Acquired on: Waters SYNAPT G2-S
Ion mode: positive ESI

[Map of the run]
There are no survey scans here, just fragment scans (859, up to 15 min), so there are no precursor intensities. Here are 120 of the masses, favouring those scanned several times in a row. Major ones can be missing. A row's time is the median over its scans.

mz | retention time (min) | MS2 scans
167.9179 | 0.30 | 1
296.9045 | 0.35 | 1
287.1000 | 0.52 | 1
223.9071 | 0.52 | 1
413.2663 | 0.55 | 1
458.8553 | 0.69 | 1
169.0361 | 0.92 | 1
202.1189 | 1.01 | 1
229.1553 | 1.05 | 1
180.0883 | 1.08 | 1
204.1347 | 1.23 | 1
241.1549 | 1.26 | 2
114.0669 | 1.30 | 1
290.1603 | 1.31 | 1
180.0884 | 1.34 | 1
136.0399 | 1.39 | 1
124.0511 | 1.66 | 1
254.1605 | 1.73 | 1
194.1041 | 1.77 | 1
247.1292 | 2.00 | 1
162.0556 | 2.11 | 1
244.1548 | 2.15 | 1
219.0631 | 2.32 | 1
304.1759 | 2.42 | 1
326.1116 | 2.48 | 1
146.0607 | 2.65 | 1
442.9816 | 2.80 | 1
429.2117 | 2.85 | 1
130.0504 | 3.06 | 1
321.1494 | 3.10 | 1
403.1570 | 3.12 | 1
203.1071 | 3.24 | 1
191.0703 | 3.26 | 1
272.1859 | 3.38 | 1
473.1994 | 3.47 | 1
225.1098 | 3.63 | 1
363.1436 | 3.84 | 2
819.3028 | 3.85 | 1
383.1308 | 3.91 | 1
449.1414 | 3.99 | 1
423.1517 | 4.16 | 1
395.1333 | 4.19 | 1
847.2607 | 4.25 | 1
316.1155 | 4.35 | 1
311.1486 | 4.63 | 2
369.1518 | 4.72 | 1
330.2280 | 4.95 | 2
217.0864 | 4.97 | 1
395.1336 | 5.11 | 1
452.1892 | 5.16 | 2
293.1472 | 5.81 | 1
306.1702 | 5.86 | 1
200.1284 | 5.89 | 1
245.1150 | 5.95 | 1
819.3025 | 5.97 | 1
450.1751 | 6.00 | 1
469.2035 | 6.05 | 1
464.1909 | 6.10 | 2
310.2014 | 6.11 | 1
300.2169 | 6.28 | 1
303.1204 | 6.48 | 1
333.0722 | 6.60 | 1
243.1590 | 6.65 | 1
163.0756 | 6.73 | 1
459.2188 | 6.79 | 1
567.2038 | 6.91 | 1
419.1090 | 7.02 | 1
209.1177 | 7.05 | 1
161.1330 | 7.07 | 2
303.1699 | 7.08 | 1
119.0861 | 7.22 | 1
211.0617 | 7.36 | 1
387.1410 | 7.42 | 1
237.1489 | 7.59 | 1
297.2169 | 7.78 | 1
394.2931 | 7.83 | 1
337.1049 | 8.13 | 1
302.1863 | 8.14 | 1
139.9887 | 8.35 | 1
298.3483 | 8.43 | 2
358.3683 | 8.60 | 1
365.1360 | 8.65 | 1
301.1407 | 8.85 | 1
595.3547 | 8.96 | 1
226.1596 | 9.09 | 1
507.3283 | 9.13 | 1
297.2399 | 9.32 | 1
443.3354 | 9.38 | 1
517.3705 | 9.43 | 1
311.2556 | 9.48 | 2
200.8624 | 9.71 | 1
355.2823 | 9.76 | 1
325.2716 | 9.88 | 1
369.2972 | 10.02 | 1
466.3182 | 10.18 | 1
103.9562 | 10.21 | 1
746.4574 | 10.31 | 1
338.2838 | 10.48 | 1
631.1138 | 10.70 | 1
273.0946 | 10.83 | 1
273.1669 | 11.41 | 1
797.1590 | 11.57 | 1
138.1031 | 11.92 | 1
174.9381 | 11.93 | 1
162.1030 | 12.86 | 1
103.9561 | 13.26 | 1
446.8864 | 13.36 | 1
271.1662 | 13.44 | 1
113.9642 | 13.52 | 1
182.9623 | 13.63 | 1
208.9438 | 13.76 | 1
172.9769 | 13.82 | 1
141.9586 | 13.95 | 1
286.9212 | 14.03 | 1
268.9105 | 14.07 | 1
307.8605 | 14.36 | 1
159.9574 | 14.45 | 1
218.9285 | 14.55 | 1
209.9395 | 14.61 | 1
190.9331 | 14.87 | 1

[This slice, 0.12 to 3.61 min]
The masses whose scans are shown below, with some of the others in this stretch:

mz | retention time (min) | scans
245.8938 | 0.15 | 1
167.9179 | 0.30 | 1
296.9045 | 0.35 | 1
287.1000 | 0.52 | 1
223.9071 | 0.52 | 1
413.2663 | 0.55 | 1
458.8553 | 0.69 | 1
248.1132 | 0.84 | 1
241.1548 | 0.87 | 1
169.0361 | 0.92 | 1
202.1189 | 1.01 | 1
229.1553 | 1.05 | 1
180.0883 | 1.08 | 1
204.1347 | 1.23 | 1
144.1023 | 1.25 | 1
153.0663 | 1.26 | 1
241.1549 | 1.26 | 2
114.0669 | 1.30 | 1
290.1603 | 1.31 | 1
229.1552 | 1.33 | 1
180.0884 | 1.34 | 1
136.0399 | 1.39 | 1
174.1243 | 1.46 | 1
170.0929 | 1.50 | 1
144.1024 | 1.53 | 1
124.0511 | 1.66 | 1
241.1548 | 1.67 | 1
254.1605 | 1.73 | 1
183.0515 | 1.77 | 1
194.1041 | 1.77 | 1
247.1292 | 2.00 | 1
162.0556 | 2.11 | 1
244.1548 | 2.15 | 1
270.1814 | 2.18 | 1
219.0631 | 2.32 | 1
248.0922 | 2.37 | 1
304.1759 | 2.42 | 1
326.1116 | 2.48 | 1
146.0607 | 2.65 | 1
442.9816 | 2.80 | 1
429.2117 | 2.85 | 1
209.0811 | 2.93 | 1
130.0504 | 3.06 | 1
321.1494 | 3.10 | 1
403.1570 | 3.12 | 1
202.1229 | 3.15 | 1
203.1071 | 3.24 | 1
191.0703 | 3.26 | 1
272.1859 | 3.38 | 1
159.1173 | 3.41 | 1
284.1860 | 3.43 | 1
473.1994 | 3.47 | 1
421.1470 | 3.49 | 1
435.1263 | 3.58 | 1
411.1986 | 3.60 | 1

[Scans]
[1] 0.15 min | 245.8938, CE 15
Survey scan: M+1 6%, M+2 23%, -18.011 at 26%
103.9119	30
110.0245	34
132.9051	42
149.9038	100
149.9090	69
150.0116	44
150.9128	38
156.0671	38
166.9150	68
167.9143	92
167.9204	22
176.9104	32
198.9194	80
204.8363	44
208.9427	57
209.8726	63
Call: Reads as inorganic or metal-containing ion. This scan alone may not settle the call.

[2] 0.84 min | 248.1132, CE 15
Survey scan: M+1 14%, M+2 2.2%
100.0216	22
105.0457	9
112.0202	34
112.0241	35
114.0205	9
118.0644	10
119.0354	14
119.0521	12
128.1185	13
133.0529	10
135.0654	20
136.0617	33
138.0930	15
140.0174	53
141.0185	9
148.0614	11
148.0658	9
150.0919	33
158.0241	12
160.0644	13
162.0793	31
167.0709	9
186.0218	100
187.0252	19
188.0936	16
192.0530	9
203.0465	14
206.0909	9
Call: Neutral losses: C2H4O2 to 188.0936.

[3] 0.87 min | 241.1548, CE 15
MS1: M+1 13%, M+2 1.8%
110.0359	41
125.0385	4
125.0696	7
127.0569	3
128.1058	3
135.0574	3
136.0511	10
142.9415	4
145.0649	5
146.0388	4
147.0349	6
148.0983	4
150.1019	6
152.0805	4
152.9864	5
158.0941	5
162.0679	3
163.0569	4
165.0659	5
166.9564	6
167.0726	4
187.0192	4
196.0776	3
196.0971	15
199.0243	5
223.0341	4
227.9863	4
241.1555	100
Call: Ion formula C12H21N2O3+; adduct and structure open. This scan alone may not settle the call.
Assigned peaks:
  241.1555 = C12H21N2O3+ precursor
  196.0971 = C10H14NO3+ loss of C2H7N
  148.0983 = C6H14NO3+ loss of C6H7N
  145.0649 = C10H9O+
  128.1058 = C7H14NO+ loss of C5H7NO2

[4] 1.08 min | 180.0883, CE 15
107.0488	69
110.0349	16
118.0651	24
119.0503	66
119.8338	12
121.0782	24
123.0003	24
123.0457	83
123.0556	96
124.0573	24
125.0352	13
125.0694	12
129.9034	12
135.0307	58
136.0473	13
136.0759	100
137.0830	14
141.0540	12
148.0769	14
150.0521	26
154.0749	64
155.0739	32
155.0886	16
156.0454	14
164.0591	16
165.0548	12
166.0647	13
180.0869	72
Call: Ion formula probably C7H10N5O+. This scan alone may not settle the call. Much of the strong signal is not assigned to this ion.

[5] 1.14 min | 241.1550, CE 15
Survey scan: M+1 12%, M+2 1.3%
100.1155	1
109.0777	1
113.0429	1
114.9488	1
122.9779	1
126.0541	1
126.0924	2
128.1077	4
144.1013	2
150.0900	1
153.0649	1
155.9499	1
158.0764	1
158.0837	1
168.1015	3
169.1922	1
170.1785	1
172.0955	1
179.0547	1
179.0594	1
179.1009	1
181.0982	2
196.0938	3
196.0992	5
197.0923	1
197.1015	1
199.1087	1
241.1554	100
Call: Ion formula probably C12H21N2O3+. This scan alone may not settle the call.

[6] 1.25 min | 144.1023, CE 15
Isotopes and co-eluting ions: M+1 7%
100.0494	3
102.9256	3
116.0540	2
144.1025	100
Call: Ion formula C7H14NO2+; adduct and structure open. This scan alone may not settle the call.

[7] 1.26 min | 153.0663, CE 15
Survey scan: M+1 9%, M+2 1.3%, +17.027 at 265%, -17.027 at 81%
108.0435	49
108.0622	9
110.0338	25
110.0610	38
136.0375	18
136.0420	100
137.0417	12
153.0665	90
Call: Ion formula C7H9N2O2+; adduct and structure open. This scan alone may not settle the call.

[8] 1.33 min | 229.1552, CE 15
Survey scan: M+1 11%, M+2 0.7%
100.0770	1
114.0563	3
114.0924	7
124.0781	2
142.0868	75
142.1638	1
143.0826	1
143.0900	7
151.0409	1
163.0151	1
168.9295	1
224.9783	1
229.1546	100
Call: Tentatively Tmap, CC(C(=O)N1CCCC1C(=O)[O-])[N+](C)(C)C (C11H21N2O3, [M]+).
Assigned peaks:
  229.1546 = C11H21N2O3+ precursor
  142.0868 = C7H12NO2+ loss of C4H9NO
  114.0924 = C6H12NO+ loss of C5H9NO2
  114.0563 = C5H8NO2+ loss of C6H13NO
Chance of each structure:
  Tmap, CC(C(=O)N1CCCC1C(=O)[O-])[N+](C)(C)C as [M]+ (67%)
  C[N+](C)(C)CCC(=O)N1CCCC1C(=O)O as [M]+ (in silico) (3%)
  other (30%)

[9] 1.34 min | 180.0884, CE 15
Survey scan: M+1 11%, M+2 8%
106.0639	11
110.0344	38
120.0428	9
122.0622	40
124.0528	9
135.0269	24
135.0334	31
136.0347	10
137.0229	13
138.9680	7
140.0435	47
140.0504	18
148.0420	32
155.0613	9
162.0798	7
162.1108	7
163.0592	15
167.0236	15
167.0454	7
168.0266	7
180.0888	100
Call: Ion formula probably C7H10N5O+. This scan alone may not settle the call. Much of the strong signal is not assigned to this ion.

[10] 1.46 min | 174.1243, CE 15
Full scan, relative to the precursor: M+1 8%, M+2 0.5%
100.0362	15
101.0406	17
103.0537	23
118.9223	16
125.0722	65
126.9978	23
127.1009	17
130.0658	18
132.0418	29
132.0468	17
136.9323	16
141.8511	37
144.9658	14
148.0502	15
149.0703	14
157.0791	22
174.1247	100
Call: Unassigned.

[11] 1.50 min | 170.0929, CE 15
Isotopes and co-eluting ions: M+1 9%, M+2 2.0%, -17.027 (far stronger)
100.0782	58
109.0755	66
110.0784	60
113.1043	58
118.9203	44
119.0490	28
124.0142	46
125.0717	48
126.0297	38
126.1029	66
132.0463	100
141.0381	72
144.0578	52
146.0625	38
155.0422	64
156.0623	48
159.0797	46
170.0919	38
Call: Ion formula C7H12N3O2+; adduct and structure open. This scan alone may not settle the call. Much of the strong signal is not assigned to this ion.

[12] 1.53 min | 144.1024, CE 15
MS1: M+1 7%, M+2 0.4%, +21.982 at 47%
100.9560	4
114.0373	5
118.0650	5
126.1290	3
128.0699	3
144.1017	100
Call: Ion formula probably C7H14NO2+. This scan alone may not settle the call.

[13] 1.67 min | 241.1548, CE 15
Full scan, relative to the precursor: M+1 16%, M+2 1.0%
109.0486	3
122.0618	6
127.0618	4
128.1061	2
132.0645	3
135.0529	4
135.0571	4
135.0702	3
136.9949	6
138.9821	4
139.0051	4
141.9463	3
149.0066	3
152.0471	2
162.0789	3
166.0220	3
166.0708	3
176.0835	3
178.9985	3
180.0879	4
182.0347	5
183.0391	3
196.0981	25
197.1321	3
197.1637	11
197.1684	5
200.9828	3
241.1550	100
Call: Ion formula probably C12H21N2O3+. The call may need more than this one scan.

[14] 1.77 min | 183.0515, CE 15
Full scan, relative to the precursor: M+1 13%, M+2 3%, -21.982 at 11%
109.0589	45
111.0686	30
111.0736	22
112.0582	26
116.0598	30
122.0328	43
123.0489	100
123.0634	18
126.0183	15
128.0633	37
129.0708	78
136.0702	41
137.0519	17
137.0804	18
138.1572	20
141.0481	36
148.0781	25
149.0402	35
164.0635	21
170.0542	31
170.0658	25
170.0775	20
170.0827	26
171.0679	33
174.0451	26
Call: Ion formula C6H7N4O3+; adduct and structure open. This scan alone may not settle the call. Much of the strong signal is not assigned to this ion.

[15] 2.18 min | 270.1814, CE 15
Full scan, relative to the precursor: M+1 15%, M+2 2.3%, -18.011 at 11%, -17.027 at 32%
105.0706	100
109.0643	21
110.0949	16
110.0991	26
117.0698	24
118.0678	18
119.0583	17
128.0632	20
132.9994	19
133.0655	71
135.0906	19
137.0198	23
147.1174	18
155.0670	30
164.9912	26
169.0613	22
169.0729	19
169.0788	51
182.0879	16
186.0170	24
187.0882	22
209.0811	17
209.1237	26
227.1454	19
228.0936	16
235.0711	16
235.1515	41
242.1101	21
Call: Fragments with one fitting formula: 147.1174 C11H15+, 117.0698 C9H9+, 105.0706 C8H9+.

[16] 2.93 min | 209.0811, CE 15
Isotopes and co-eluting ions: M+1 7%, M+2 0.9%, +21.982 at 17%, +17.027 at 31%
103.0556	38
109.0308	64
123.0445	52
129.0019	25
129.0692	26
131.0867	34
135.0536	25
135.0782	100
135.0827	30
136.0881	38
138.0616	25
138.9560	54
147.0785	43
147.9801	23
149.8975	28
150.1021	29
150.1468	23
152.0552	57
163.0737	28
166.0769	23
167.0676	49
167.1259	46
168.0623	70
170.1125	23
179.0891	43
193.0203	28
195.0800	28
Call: Ion formula C11H13O4+; adduct and structure open. This scan alone may not settle the call. Much of the strong signal is not assigned to this ion.

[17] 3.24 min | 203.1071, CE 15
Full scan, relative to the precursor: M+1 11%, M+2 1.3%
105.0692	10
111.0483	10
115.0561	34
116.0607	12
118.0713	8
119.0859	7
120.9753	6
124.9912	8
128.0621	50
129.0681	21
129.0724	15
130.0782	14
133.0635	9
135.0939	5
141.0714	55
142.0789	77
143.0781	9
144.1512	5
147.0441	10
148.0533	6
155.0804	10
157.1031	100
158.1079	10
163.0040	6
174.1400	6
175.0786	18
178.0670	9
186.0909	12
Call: Ion formula C13H15O2+; adduct and structure open. This scan alone may not settle the call.

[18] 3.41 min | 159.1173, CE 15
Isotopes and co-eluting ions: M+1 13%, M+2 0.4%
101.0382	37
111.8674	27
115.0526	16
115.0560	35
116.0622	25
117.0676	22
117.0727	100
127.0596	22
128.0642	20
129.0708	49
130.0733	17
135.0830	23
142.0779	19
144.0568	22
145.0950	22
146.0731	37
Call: Ion formula C12H15+; adduct and structure open. This scan alone may not settle the call. Much of the strong signal is not assigned to this ion.

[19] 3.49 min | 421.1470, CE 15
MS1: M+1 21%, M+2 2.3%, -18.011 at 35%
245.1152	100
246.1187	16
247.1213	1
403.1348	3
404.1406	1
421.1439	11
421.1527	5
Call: Likely formula C19H26O9 ([M+Na]+, ion C19H26NaO9+).
Assigned peaks:
  421.1439 = C19H26NaO9+ precursor
  245.1152 = C13H18NaO3+ loss of C6H8O6

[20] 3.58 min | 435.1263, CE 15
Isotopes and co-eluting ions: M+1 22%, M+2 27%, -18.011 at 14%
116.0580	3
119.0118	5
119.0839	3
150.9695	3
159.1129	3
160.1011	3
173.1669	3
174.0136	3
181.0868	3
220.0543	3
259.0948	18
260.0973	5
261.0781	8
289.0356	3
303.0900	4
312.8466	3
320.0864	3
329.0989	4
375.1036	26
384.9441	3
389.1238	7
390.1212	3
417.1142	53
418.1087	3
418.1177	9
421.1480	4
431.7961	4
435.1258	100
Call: Ion formula probably C19H24NaO10+. The call may need more than this one scan.
Assigned peaks:
  435.1258 = C19H24NaO10+ precursor
  417.1142 = C19H22NaO9+ loss of H2O
  389.1238 = C18H22NaO8+ loss of CH2O2
  375.1036 = C17H20NaO8+ loss of C2H4O2
  329.0989 = C16H18NaO6+ loss of C3H6O4
  261.0781 = C14H13O5+ loss of C5H11NaO5
  259.0948 = C13H16NaO4+ loss of C6H8O6
  181.0868 = C10H13O3+

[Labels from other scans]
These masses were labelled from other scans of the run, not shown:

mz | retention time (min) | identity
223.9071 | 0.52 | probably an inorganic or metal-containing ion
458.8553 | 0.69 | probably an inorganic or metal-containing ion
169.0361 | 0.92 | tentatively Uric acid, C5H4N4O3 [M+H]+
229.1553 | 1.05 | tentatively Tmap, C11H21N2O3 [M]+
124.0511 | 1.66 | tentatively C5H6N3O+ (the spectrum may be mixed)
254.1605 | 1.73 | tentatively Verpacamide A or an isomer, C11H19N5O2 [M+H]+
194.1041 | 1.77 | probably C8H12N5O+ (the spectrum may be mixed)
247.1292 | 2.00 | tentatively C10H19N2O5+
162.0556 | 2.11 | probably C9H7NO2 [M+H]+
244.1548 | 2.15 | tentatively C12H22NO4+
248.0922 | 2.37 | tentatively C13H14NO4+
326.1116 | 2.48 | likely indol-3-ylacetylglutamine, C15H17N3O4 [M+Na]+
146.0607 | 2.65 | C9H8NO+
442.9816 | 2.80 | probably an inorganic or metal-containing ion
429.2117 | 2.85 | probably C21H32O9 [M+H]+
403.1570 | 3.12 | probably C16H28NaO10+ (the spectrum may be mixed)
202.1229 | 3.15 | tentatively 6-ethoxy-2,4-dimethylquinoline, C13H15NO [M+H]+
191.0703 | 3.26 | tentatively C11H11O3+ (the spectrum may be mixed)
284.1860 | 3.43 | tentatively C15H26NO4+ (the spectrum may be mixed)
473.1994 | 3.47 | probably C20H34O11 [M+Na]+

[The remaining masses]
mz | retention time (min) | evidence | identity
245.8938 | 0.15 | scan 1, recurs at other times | probably an inorganic or metal-containing ion (perhaps background, or a peak's tail)
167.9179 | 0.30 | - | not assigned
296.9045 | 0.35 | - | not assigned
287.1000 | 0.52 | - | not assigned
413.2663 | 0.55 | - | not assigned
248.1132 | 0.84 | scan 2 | not assigned
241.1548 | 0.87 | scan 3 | probably C12H21N2O3+
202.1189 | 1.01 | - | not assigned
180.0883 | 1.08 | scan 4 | tentatively C7H10N5O+ (the spectrum may be mixed)
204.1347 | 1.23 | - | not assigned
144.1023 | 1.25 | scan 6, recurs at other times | probably C7H14NO2+ (perhaps background, or a peak's tail)
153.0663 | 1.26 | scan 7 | probably C7H9N2O2+
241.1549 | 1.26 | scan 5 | tentatively C12H21N2O3+
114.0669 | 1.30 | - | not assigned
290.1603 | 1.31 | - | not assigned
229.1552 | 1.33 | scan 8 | tentatively Tmap, C11H21N2O3 [M]+
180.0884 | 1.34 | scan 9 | tentatively C7H10N5O+ (the spectrum may be mixed)
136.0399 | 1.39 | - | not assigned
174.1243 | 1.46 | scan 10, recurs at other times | not assigned (perhaps background, or a peak's tail)
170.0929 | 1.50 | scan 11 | probably C7H12N3O2+ (the spectrum may be mixed)
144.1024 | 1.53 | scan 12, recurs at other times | tentatively C7H14NO2+ (perhaps background, or a peak's tail)
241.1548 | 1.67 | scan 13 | tentatively C12H21N2O3+
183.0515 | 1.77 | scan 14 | probably C6H7N4O3+ (the spectrum may be mixed)
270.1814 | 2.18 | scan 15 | not assigned
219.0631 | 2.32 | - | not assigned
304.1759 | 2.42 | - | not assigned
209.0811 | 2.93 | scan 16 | probably C11H13O4+ (the spectrum may be mixed)
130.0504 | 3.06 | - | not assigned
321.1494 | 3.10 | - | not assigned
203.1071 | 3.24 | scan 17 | probably C13H15O2+
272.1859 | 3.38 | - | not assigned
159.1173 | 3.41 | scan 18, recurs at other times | probably C12H15+ (the spectrum may be mixed) (perhaps background, or a peak's tail)
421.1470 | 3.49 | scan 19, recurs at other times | probably C19H26O9 [M+Na]+ (perhaps background, or a peak's tail)
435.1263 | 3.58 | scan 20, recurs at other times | tentatively C19H24NaO10+ (perhaps background, or a peak's tail)
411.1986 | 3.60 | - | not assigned